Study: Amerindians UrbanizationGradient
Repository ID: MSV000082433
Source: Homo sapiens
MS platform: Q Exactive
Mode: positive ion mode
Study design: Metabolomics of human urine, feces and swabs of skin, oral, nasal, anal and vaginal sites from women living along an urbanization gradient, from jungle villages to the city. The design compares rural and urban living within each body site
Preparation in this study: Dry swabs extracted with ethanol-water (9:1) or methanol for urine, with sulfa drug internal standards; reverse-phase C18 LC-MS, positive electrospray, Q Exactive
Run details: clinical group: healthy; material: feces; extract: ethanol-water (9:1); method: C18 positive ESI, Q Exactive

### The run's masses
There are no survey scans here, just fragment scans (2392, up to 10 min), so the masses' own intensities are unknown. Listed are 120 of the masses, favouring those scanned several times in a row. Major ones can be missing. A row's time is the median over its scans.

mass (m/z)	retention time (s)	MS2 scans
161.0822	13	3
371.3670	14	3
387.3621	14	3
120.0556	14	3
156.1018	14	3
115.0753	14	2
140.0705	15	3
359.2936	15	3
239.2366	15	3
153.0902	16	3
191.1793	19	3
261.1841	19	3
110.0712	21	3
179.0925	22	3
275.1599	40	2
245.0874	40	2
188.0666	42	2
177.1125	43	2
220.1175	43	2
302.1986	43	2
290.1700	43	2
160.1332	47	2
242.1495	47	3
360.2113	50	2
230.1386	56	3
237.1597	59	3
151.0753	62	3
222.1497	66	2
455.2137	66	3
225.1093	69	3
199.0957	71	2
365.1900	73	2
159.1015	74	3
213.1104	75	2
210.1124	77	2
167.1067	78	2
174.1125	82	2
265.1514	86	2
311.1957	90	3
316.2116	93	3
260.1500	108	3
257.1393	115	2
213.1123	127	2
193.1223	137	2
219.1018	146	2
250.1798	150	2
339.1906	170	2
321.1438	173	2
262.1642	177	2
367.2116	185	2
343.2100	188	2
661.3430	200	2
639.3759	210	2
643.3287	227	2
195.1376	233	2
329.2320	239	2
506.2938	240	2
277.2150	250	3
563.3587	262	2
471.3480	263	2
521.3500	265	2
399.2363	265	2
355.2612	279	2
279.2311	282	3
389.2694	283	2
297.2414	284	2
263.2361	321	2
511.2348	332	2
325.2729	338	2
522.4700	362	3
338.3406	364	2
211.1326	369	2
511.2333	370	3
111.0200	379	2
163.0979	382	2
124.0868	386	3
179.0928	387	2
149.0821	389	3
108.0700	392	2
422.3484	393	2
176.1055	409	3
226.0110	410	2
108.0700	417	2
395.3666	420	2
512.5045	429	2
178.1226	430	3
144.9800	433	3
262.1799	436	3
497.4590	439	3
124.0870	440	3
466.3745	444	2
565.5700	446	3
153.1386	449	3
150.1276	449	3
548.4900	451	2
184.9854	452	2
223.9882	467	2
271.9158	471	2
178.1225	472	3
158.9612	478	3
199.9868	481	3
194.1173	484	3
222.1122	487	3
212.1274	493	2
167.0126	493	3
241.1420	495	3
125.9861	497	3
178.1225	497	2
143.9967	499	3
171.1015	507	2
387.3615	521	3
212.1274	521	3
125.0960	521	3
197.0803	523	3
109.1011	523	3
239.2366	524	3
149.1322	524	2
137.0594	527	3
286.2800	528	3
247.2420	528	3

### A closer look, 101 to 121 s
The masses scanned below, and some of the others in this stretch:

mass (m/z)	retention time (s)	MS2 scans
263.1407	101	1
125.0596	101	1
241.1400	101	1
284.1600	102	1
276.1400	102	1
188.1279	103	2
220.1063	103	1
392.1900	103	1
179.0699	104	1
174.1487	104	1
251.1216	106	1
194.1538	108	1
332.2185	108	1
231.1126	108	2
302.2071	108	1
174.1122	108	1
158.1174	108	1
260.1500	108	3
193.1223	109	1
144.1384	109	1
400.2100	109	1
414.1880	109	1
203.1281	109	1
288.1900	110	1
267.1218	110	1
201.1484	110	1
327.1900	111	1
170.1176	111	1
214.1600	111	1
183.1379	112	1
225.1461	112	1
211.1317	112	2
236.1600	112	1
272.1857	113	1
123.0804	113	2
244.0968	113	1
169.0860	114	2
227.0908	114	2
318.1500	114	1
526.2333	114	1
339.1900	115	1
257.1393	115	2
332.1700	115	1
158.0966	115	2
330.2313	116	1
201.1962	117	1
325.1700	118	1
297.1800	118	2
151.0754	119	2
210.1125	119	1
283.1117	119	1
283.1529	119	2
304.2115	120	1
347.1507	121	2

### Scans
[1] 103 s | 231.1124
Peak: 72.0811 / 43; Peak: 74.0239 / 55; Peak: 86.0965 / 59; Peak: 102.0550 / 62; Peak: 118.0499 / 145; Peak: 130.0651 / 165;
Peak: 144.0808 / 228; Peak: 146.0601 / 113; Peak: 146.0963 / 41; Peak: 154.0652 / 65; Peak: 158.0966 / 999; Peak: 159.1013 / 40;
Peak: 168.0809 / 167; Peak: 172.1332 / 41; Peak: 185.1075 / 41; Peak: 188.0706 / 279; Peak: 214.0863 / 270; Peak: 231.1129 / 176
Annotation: Level 2: Tetrahydroharman-3-carboxylic acid | C13H14N2O2 | [M+H]+ | CC1NC(C(=O)O)Cc2c1[nH]c1ccccc21.
Peaks: m/z 74.0239 C2H4NO2+; m/z 102.0550 C4H8NO2+; m/z 130.0651 C9H8N+ indolylmethyl (quinolinium); m/z 144.0808 C10H10N+; m/z 146.0601 C9H8NO+; m/z 154.0652 C11H8N+; m/z 158.0966 C11H12N+; m/z 168.0809 C12H10N+; m/z 185.1075 C12H13N2+; m/z 188.0706 C11H10NO2+; m/z 214.0863 C13H12NO2+; m/z 231.1129 C13H15N2O2+ precursor

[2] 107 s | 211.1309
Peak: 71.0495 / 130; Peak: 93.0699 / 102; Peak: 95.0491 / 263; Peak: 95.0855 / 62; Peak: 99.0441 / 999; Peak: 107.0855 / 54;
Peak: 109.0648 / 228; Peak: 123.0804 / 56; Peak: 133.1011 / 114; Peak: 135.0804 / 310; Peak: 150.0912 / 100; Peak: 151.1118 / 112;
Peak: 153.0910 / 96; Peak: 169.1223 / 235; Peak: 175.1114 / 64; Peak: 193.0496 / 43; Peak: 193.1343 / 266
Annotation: The ion is C12H19O3+.
Peaks: m/z 71.0495 C4H7O+; m/z 93.0699 C7H9+; m/z 95.0491 C6H7O+; m/z 95.0855 C7H11+; m/z 99.0441 C5H7O2+; m/z 107.0855 C8H11+; m/z 109.0648 C7H9O+; m/z 123.0804 C8H11O+; m/z 133.1011 C10H13+; m/z 135.0804 C9H11O+; m/z 151.1118 C10H15O+; m/z 153.0910 C9H13O2+; m/z 169.1223 C10H17O2+; m/z 175.1114 C12H15O+

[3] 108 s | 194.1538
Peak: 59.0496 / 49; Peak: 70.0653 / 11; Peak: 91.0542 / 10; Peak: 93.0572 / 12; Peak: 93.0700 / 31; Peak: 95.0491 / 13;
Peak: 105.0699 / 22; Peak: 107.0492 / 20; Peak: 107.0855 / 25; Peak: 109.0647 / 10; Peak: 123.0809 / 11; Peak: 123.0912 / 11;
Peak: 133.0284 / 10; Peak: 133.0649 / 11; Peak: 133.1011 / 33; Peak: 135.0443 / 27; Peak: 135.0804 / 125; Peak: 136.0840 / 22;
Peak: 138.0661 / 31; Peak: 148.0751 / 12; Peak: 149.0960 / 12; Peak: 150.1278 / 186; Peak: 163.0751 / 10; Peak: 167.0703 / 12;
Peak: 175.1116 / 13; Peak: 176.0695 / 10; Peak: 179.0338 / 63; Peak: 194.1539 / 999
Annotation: Likely formula C12H19NO ([M+H]+, ion C12H20NO+).
Peaks: m/z 59.0496 C3H7O+; m/z 70.0653 C4H8N+; m/z 91.0542 C7H7+; m/z 93.0700 C7H9+; m/z 95.0491 C6H7O+; m/z 105.0699 C8H9+; m/z 107.0492 C7H7O+; m/z 107.0855 C8H11+; m/z 109.0647 C7H9O+; m/z 123.0809 C8H11O+; m/z 133.1011 C10H13+; m/z 135.0804 C9H11O+; m/z 149.0960 C10H13O+; m/z 150.1278 C10H16N+; m/z 194.1539 C12H20NO+ precursor

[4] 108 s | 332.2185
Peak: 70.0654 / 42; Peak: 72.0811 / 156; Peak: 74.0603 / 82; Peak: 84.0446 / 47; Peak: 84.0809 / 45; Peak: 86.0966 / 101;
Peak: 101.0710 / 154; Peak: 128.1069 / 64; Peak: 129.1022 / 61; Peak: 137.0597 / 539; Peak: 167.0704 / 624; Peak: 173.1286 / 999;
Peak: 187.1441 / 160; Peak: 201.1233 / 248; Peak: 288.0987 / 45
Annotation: Likely formula C15H29N3O5 ([M+H]+, ion C15H30N3O5+).
Ranked candidates for C15H29N3O5 [M+H]+: Thr-Val-Leu, CC(C)CC(NC(=O)C(NC(=O)C(N)C(C)O)C(C)C)C(=O)O, p=0.16; Thr-Val-Ile, CCC(C)C(NC(=O)C(NC(=O)C(N)C(C)O)C(C)C)C(=O)O, p=0.09; none of these, p=0.75
Peaks: m/z 70.0654 C4H8N+; m/z 72.0811 C4H10N+; m/z 74.0603 C3H8NO+; m/z 84.0446 C4H6NO+; m/z 84.0809 C5H10N+; m/z 86.0966 C5H12N+; m/z 101.0710 C4H9N2O+; m/z 128.1069 C7H14NO+; m/z 129.1022 C6H13N2O+; m/z 137.0597 C8H9O2+; m/z 167.0704 C9H11O3+; m/z 173.1286 C8H17N2O2+; m/z 187.1441 C9H19N2O2+; m/z 201.1233 C9H17N2O3+

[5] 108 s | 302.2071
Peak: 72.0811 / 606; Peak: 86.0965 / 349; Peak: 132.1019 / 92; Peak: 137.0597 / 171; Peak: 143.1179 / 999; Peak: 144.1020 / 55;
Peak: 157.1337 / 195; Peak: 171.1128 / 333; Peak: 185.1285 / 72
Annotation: Likely formula C14H27N3O4 ([M+H]+, ion C14H28N3O4+).
Ranked candidates for C14H27N3O4 [M+H]+: Ala-Val-Ile, CCC(C)C(NC(=O)C(NC(=O)C(C)N)C(C)C)C(=O)O, p=0.17; Ala-Val-Leu, CC(C)CC(NC(=O)C(NC(=O)C(C)N)C(C)C)C(=O)O, p=0.12; none of these, p=0.71
Peaks: m/z 72.0811 C4H10N+; m/z 86.0965 C5H12N+; m/z 132.1019 C6H14NO2+; m/z 137.0597 C8H9O2+; m/z 143.1179 C7H15N2O+; m/z 144.1020 C7H14NO2+; m/z 157.1337 C8H17N2O+; m/z 171.1128 C8H15N2O2+; m/z 185.1285 C9H17N2O2+

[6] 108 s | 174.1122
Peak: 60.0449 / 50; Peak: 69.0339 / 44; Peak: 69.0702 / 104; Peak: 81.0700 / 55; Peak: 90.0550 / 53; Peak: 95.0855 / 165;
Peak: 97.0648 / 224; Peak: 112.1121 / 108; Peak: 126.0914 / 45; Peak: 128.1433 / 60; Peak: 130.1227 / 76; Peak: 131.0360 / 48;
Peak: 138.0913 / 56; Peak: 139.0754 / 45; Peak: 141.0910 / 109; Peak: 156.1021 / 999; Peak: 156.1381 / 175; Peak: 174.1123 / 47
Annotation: The ion is C8H16NO3+.
Peaks: m/z 60.0449 C2H6NO+; m/z 69.0339 C4H5O+; m/z 69.0702 C5H9+; m/z 81.0700 C6H9+; m/z 90.0550 C3H8NO2+; m/z 95.0855 C7H11+; m/z 97.0648 C6H9O+; m/z 112.1121 C7H14N+; m/z 126.0914 C7H12NO+; m/z 130.1227 C7H16NO+; m/z 138.0913 C8H12NO+; m/z 139.0754 C8H11O2+; m/z 156.1021 C8H14NO2+; m/z 174.1123 C8H16NO3+ precursor

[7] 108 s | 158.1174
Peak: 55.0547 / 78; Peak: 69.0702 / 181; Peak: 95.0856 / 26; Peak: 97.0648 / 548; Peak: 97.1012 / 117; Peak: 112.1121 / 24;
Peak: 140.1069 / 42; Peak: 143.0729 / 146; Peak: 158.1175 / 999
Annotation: The ion is C8H16NO2+.
Peaks: m/z 55.0547 C4H7+; m/z 69.0702 C5H9+; m/z 95.0856 C7H11+; m/z 97.0648 C6H9O+; m/z 97.1012 C7H13+; m/z 112.1121 C7H14N+; m/z 140.1069 C8H14NO+; m/z 158.1175 C8H16NO2+ precursor

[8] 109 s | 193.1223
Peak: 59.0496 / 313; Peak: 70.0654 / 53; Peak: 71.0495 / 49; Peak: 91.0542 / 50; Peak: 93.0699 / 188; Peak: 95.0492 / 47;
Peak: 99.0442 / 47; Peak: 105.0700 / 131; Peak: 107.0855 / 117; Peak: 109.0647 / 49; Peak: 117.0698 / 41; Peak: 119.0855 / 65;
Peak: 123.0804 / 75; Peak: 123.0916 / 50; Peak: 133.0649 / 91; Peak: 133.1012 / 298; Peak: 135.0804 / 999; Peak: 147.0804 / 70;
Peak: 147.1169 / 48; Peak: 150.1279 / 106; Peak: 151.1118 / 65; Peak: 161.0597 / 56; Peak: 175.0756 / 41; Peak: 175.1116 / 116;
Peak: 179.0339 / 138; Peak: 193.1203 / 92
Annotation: The ion is C12H17O2+.
Peaks: m/z 59.0496 C3H7O+; m/z 71.0495 C4H7O+; m/z 91.0542 C7H7+; m/z 93.0699 C7H9+; m/z 95.0492 C6H7O+; m/z 99.0442 C5H7O2+; m/z 105.0700 C8H9+; m/z 107.0855 C8H11+; m/z 109.0647 C7H9O+; m/z 117.0698 C9H9+; m/z 119.0855 C9H11+; m/z 123.0804 C8H11O+; m/z 133.0649 C9H9O+; m/z 133.1012 C10H13+; m/z 135.0804 C9H11O+; m/z 147.0804 C10H11O+; m/z 147.1169 C11H15+; m/z 151.1118 C10H15O+; m/z 175.1116 C12H15O+; m/z 193.1203 C12H17O2+ precursor

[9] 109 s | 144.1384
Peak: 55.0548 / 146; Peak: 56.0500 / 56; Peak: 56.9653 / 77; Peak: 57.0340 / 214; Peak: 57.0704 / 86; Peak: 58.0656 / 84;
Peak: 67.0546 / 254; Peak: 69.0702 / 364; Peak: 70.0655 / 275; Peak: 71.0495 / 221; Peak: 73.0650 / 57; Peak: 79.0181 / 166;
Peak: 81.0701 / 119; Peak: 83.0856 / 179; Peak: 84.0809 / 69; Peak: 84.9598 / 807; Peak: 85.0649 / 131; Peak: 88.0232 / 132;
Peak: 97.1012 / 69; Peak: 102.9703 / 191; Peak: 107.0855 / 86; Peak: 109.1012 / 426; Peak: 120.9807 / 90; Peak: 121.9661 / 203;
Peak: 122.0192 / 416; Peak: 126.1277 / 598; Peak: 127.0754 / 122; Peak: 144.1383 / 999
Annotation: Likely formula C8H17NO ([M+H]+, ion C8H18NO+).
Peaks: m/z 55.0548 C4H7+; m/z 56.0500 C3H6N+; m/z 57.0340 C3H5O+; m/z 57.0704 C4H9+; m/z 58.0656 C3H8N+; m/z 67.0546 C5H7+; m/z 69.0702 C5H9+; m/z 70.0655 C4H8N+; m/z 71.0495 C4H7O+; m/z 73.0650 C4H9O+; m/z 81.0701 C6H9+; m/z 83.0856 C6H11+; m/z 84.0809 C5H10N+; m/z 85.0649 C5H9O+; m/z 97.1012 C7H13+; m/z 109.1012 C8H13+; m/z 126.1277 C8H16N+; m/z 144.1383 C8H18NO+ precursor

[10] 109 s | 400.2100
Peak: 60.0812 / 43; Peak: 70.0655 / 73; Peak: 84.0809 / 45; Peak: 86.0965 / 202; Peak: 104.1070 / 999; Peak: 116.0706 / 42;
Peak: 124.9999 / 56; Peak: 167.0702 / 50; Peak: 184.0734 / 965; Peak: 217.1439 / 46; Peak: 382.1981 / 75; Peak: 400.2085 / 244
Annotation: A weak lead: LPC 8:0;O, C16H34NO8P, [M+H]+.
Peaks: m/z 60.0812 C3H10N+; m/z 70.0655 C4H8N+; m/z 84.0809 C5H10N+; m/z 86.0965 C5H12N+; m/z 104.1070 C5H14NO+; m/z 116.0706 C5H10NO2+; m/z 124.9999 C2H6O4P+; m/z 167.0702 C9H11O3+; m/z 184.0734 C5H15NO4P+; m/z 217.1439 C11H21O4+; m/z 382.1981 C16H33NO7P+; m/z 400.2085 C16H35NO8P+ precursor

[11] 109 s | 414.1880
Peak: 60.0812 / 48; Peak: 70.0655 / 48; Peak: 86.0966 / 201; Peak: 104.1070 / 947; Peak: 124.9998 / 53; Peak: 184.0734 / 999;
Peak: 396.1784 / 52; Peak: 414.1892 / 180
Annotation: A weak lead: LPC 8:1;O2, C16H32NO9P, [M+H]+.
Peaks: m/z 60.0812 C3H10N+; m/z 70.0655 C4H8N+; m/z 86.0966 C5H12N+; m/z 104.1070 C5H14NO+; m/z 124.9998 C2H6O4P+; m/z 184.0734 C5H15NO4P+; m/z 396.1784 C16H31NO8P+; m/z 414.1892 C16H33NO9P+ precursor

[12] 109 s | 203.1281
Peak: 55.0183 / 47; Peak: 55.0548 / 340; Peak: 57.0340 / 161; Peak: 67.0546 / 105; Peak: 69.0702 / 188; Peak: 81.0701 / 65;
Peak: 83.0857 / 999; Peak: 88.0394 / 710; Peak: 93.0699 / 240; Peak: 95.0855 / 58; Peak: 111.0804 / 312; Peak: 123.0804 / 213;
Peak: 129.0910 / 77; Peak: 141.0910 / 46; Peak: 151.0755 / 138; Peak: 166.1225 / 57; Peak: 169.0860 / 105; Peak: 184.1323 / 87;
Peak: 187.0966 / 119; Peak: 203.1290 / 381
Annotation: The ion is C10H19O4+.
Peaks: m/z 55.0183 C3H3O+; m/z 55.0548 C4H7+; m/z 57.0340 C3H5O+; m/z 67.0546 C5H7+; m/z 69.0702 C5H9+; m/z 81.0701 C6H9+; m/z 83.0857 C6H11+; m/z 93.0699 C7H9+; m/z 95.0855 C7H11+; m/z 111.0804 C7H11O+; m/z 123.0804 C8H11O+; m/z 129.0910 C7H13O2+; m/z 141.0910 C8H13O2+; m/z 151.0755 C9H11O2+; m/z 169.0860 C9H13O3+; m/z 187.0966 C9H15O4+; m/z 203.1290 C10H19O4+ precursor

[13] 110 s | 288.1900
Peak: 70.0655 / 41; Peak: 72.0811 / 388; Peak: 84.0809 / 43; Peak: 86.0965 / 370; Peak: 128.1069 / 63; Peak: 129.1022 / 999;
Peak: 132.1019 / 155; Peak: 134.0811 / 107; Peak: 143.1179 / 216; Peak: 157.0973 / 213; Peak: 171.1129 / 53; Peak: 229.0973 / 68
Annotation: Likely formula C13H25N3O4 ([M+H]+, ion C13H26N3O4+).
Ranked candidates for C13H25N3O4 [M+H]+: Gly-Val-Leu, CC(C)CC(NC(=O)C(NC(=O)CN)C(C)C)C(=O)O, p=0.32; Gly-Val-Ile, CCC(C)C(NC(=O)C(NC(=O)CN)C(C)C)C(=O)O, p=0.07; none of these, p=0.61
Peaks: m/z 70.0655 C4H8N+; m/z 72.0811 C4H10N+; m/z 84.0809 C5H10N+; m/z 86.0965 C5H12N+; m/z 128.1069 C7H14NO+; m/z 129.1022 C6H13N2O+; m/z 132.1019 C6H14NO2+; m/z 134.0811 C5H12NO3+; m/z 143.1179 C7H15N2O+; m/z 157.0973 C7H13N2O2+; m/z 171.1129 C8H15N2O2+

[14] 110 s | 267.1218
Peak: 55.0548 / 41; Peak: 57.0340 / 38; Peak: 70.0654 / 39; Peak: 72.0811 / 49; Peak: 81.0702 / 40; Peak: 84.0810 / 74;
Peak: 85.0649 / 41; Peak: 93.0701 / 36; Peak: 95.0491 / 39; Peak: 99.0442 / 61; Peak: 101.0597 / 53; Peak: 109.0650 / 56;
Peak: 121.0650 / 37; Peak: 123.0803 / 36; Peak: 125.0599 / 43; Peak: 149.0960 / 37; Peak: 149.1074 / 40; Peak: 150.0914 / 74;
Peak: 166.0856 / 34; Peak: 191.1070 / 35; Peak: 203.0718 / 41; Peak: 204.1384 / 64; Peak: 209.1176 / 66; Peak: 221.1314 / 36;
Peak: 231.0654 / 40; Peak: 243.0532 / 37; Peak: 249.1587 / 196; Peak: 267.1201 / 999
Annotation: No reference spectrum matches. Formula: undetermined. Mass differences fit C6H10O4 to 121.0650. By mass alone: 93.0701 C7H9+, 84.0810 C5H10N+, 81.0702 C6H9+, 72.0811 C4H10N+, 70.0654 C4H8N+, 57.0340 C3H5O+, 55.0548 C4H7+. Often a marker: 84.0810 (lysine or pipecolate immonium), 70.0654 (proline immonium); isomers are possible.

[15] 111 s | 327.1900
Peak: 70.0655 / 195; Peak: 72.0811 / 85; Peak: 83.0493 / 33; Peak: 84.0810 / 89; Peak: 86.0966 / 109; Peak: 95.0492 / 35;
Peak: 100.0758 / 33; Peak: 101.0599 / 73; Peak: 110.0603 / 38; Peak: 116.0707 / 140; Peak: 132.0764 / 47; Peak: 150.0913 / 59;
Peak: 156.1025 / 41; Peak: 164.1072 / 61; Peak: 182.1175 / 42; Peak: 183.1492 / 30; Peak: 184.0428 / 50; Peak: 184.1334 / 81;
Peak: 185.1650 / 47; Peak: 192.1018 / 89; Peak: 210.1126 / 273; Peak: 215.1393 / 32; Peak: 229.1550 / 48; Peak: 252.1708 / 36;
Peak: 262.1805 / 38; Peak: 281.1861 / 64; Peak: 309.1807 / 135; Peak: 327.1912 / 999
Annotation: The ion is C16H27N2O5+.
Peaks: m/z 70.0655 C4H8N+; m/z 72.0811 C4H10N+; m/z 83.0493 C5H7O+; m/z 84.0810 C5H10N+; m/z 86.0966 C5H12N+; m/z 95.0492 C6H7O+; m/z 100.0758 C5H10NO+; m/z 101.0599 C5H9O2+; m/z 110.0603 C6H8NO+; m/z 116.0707 C5H10NO2+; m/z 150.0913 C9H12NO+; m/z 156.1025 C8H14NO2+; m/z 164.1072 C10H14NO+; m/z 182.1175 C10H16NO2+; m/z 183.1492 C10H19N2O+; m/z 184.1334 C10H18NO2+; m/z 185.1650 C10H21N2O+; m/z 192.1018 C11H14NO2+; m/z 210.1126 C11H16NO3+; m/z 215.1393 C10H19N2O3+; m/z 229.1550 C11H21N2O3+; m/z 252.1708 C15H24O3+•; m/z 281.1861 C15H25N2O3+; m/z 309.1807 C16H25N2O4+; m/z 327.1912 C16H27N2O5+ precursor

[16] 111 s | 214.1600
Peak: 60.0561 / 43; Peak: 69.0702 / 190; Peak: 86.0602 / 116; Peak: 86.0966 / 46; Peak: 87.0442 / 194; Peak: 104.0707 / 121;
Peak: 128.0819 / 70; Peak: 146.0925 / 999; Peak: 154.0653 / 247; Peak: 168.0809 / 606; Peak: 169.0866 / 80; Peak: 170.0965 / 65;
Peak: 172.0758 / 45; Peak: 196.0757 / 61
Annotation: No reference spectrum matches. Formula: undetermined. By mass alone: 170.0965 C12H12N+, 69.0702 C5H9+.

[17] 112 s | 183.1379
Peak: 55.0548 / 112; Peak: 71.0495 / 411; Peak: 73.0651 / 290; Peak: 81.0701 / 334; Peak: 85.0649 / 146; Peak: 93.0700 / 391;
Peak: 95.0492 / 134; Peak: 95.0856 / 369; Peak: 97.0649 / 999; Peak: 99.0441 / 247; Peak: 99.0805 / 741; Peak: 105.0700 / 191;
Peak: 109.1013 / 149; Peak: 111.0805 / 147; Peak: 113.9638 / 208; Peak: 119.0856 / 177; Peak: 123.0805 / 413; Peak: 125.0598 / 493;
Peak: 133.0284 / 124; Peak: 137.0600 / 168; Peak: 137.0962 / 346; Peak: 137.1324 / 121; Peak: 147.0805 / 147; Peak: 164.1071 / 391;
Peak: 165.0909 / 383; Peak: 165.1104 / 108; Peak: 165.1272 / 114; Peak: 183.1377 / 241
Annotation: The ion is C11H19O2+.
Peaks: m/z 55.0548 C4H7+; m/z 71.0495 C4H7O+; m/z 73.0651 C4H9O+; m/z 81.0701 C6H9+; m/z 85.0649 C5H9O+; m/z 93.0700 C7H9+; m/z 95.0492 C6H7O+; m/z 95.0856 C7H11+; m/z 97.0649 C6H9O+; m/z 99.0441 C5H7O2+; m/z 99.0805 C6H11O+; m/z 105.0700 C8H9+; m/z 109.1013 C8H13+; m/z 111.0805 C7H11O+; m/z 119.0856 C9H11+; m/z 123.0805 C8H11O+; m/z 125.0598 C7H9O2+; m/z 137.0962 C9H13O+; m/z 137.1324 C10H17+; m/z 165.1272 C11H17O+; m/z 183.1377 C11H19O2+ precursor

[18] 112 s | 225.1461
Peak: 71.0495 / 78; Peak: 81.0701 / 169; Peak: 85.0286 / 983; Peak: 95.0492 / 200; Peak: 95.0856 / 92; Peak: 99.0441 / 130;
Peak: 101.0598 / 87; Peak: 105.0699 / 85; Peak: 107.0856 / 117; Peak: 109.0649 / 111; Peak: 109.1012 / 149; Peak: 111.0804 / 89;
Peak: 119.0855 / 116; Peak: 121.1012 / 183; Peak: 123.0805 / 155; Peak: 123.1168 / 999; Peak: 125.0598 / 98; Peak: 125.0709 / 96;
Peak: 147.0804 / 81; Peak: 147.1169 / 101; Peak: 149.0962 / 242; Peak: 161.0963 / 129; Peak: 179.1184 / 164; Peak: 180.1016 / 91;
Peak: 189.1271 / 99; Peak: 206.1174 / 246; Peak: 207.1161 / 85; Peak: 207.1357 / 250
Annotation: Likely formula C13H20O3 ([M+H]+, ion C13H21O3+).
Peaks: m/z 71.0495 C4H7O+; m/z 81.0701 C6H9+; m/z 85.0286 C4H5O2+; m/z 95.0492 C6H7O+; m/z 95.0856 C7H11+; m/z 99.0441 C5H7O2+; m/z 101.0598 C5H9O2+; m/z 105.0699 C8H9+; m/z 107.0856 C8H11+; m/z 109.0649 C7H9O+; m/z 109.1012 C8H13+; m/z 111.0804 C7H11O+; m/z 119.0855 C9H11+; m/z 123.0805 C8H11O+; m/z 123.1168 C9H15+; m/z 125.0598 C7H9O2+; m/z 147.0804 C10H11O+; m/z 147.1169 C11H15+; m/z 149.0962 C10H13O+; m/z 161.0963 C11H13O+; m/z 189.1271 C13H17O+

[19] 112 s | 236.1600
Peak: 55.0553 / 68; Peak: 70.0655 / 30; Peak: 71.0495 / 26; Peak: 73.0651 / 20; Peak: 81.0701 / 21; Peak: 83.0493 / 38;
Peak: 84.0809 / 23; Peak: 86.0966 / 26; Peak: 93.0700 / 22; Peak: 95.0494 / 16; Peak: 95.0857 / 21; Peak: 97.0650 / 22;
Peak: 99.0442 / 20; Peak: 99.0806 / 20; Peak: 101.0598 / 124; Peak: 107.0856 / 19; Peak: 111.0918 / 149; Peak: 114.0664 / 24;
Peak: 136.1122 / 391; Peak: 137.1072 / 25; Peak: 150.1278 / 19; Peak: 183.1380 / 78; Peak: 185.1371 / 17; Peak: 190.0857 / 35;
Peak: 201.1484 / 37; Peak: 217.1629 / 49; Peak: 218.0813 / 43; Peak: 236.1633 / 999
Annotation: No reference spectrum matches. Formula: undetermined. By mass alone: 86.0966 C5H12N+, 84.0809 C5H10N+, 70.0655 C4H8N+, 55.0553 C4H7+.

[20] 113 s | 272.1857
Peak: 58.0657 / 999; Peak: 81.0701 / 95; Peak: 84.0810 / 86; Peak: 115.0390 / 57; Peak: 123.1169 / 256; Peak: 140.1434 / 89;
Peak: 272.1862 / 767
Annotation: Likely formula C14H25NO4 ([M+H]+, ion C14H26NO4+). Class: Fatty Acyls.
Ranked candidates for C14H25NO4 [M+H]+: COC(=O)CCC(=O)OC1CC(C)(C)NC(C)(C)C1, p=0.25; CC1(C)CC(OC(=O)CCCC(=O)O)CC(C)(C)N1, p=0.23; CC(CC(=O)OC1CC(C)(C)NC(C)(C)C1)C(=O)O, p=0.04; none of these, p=0.48
Peaks: m/z 58.0657 C3H8N+; m/z 81.0701 C6H9+; m/z 84.0810 C5H10N+; m/z 115.0390 C5H7O3+; m/z 123.1169 C9H15+; m/z 140.1434 C9H18N+; m/z 272.1862 C14H26NO4+ precursor

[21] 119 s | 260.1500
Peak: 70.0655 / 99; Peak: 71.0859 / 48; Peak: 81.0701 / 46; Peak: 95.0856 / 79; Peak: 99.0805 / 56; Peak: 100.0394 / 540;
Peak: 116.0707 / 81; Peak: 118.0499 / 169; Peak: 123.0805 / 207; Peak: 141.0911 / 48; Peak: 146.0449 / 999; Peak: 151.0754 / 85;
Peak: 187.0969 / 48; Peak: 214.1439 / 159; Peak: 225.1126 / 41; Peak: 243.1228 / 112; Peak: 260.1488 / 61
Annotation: Likely formula C12H21NO5 ([M+H]+, ion C12H22NO5+).
Peaks: m/z 70.0655 C4H8N+; m/z 71.0859 C5H11+; m/z 81.0701 C6H9+; m/z 95.0856 C7H11+; m/z 99.0805 C6H11O+; m/z 100.0394 C4H6NO2+; m/z 116.0707 C5H10NO2+; m/z 118.0499 C4H8NO3+; m/z 123.0805 C8H11O+; m/z 141.0911 C8H13O2+; m/z 146.0449 C5H8NO4+; m/z 151.0754 C9H11O2+; m/z 187.0969 C9H15O4+; m/z 214.1439 C11H20NO3+; m/z 225.1126 C12H17O4+; m/z 243.1228 C12H19O5+; m/z 260.1488 C12H22NO5+ precursor

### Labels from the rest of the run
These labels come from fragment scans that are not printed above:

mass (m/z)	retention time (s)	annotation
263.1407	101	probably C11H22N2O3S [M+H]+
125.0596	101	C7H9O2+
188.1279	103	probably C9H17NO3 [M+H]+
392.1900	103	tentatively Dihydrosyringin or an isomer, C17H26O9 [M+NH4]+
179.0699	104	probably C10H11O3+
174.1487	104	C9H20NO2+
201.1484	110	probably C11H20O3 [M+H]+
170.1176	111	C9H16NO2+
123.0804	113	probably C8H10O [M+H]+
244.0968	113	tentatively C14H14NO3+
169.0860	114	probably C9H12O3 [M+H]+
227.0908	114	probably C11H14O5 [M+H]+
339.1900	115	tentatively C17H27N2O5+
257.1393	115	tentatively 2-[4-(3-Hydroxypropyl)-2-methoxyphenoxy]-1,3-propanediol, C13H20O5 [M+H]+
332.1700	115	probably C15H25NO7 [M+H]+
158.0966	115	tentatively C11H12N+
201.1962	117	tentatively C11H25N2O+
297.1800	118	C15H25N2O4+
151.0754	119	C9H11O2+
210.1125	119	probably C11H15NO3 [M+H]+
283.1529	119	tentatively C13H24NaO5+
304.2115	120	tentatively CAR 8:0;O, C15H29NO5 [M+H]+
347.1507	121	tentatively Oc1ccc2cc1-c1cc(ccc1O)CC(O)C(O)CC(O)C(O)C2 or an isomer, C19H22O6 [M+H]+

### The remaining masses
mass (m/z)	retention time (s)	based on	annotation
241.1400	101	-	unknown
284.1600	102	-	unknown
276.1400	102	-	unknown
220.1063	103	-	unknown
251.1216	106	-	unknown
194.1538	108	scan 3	probably C12H19NO [M+H]+
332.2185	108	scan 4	probably C15H29N3O5 [M+H]+
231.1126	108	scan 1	putatively Tetrahydroharman-3-carboxylic acid, C13H14N2O2 [M+H]+
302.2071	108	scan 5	probably C14H27N3O4 [M+H]+
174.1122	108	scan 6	C8H16NO3+
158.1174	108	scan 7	C8H16NO2+
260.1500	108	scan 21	probably C12H21NO5 [M+H]+
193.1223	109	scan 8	C12H17O2+
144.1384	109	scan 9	probably C8H17NO [M+H]+
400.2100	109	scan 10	tentatively LPC 8:0;O, C16H34NO8P [M+H]+
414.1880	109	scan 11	tentatively LPC 8:1;O2, C16H32NO9P [M+H]+
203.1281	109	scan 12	C10H19O4+
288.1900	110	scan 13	probably C13H25N3O4 [M+H]+
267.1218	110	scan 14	unknown
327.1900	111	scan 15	C16H27N2O5+
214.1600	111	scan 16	unknown
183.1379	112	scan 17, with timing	probably [M+H-H2O]+ of the molecule that gives 201.1484 (C11H20O3)
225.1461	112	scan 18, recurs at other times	probably C13H20O3 [M+H]+ (perhaps background, or a peak's tail)
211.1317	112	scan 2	C12H19O3+
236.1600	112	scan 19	unknown
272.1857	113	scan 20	probably C14H25NO4 [M+H]+
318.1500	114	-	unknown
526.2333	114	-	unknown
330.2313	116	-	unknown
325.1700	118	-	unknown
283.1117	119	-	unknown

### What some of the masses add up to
- At 110 s, 2 masses probably come from one molecule, C11H20O3: 201.1484 [M+H]+ and 183.1379 [M+H-H2O]+.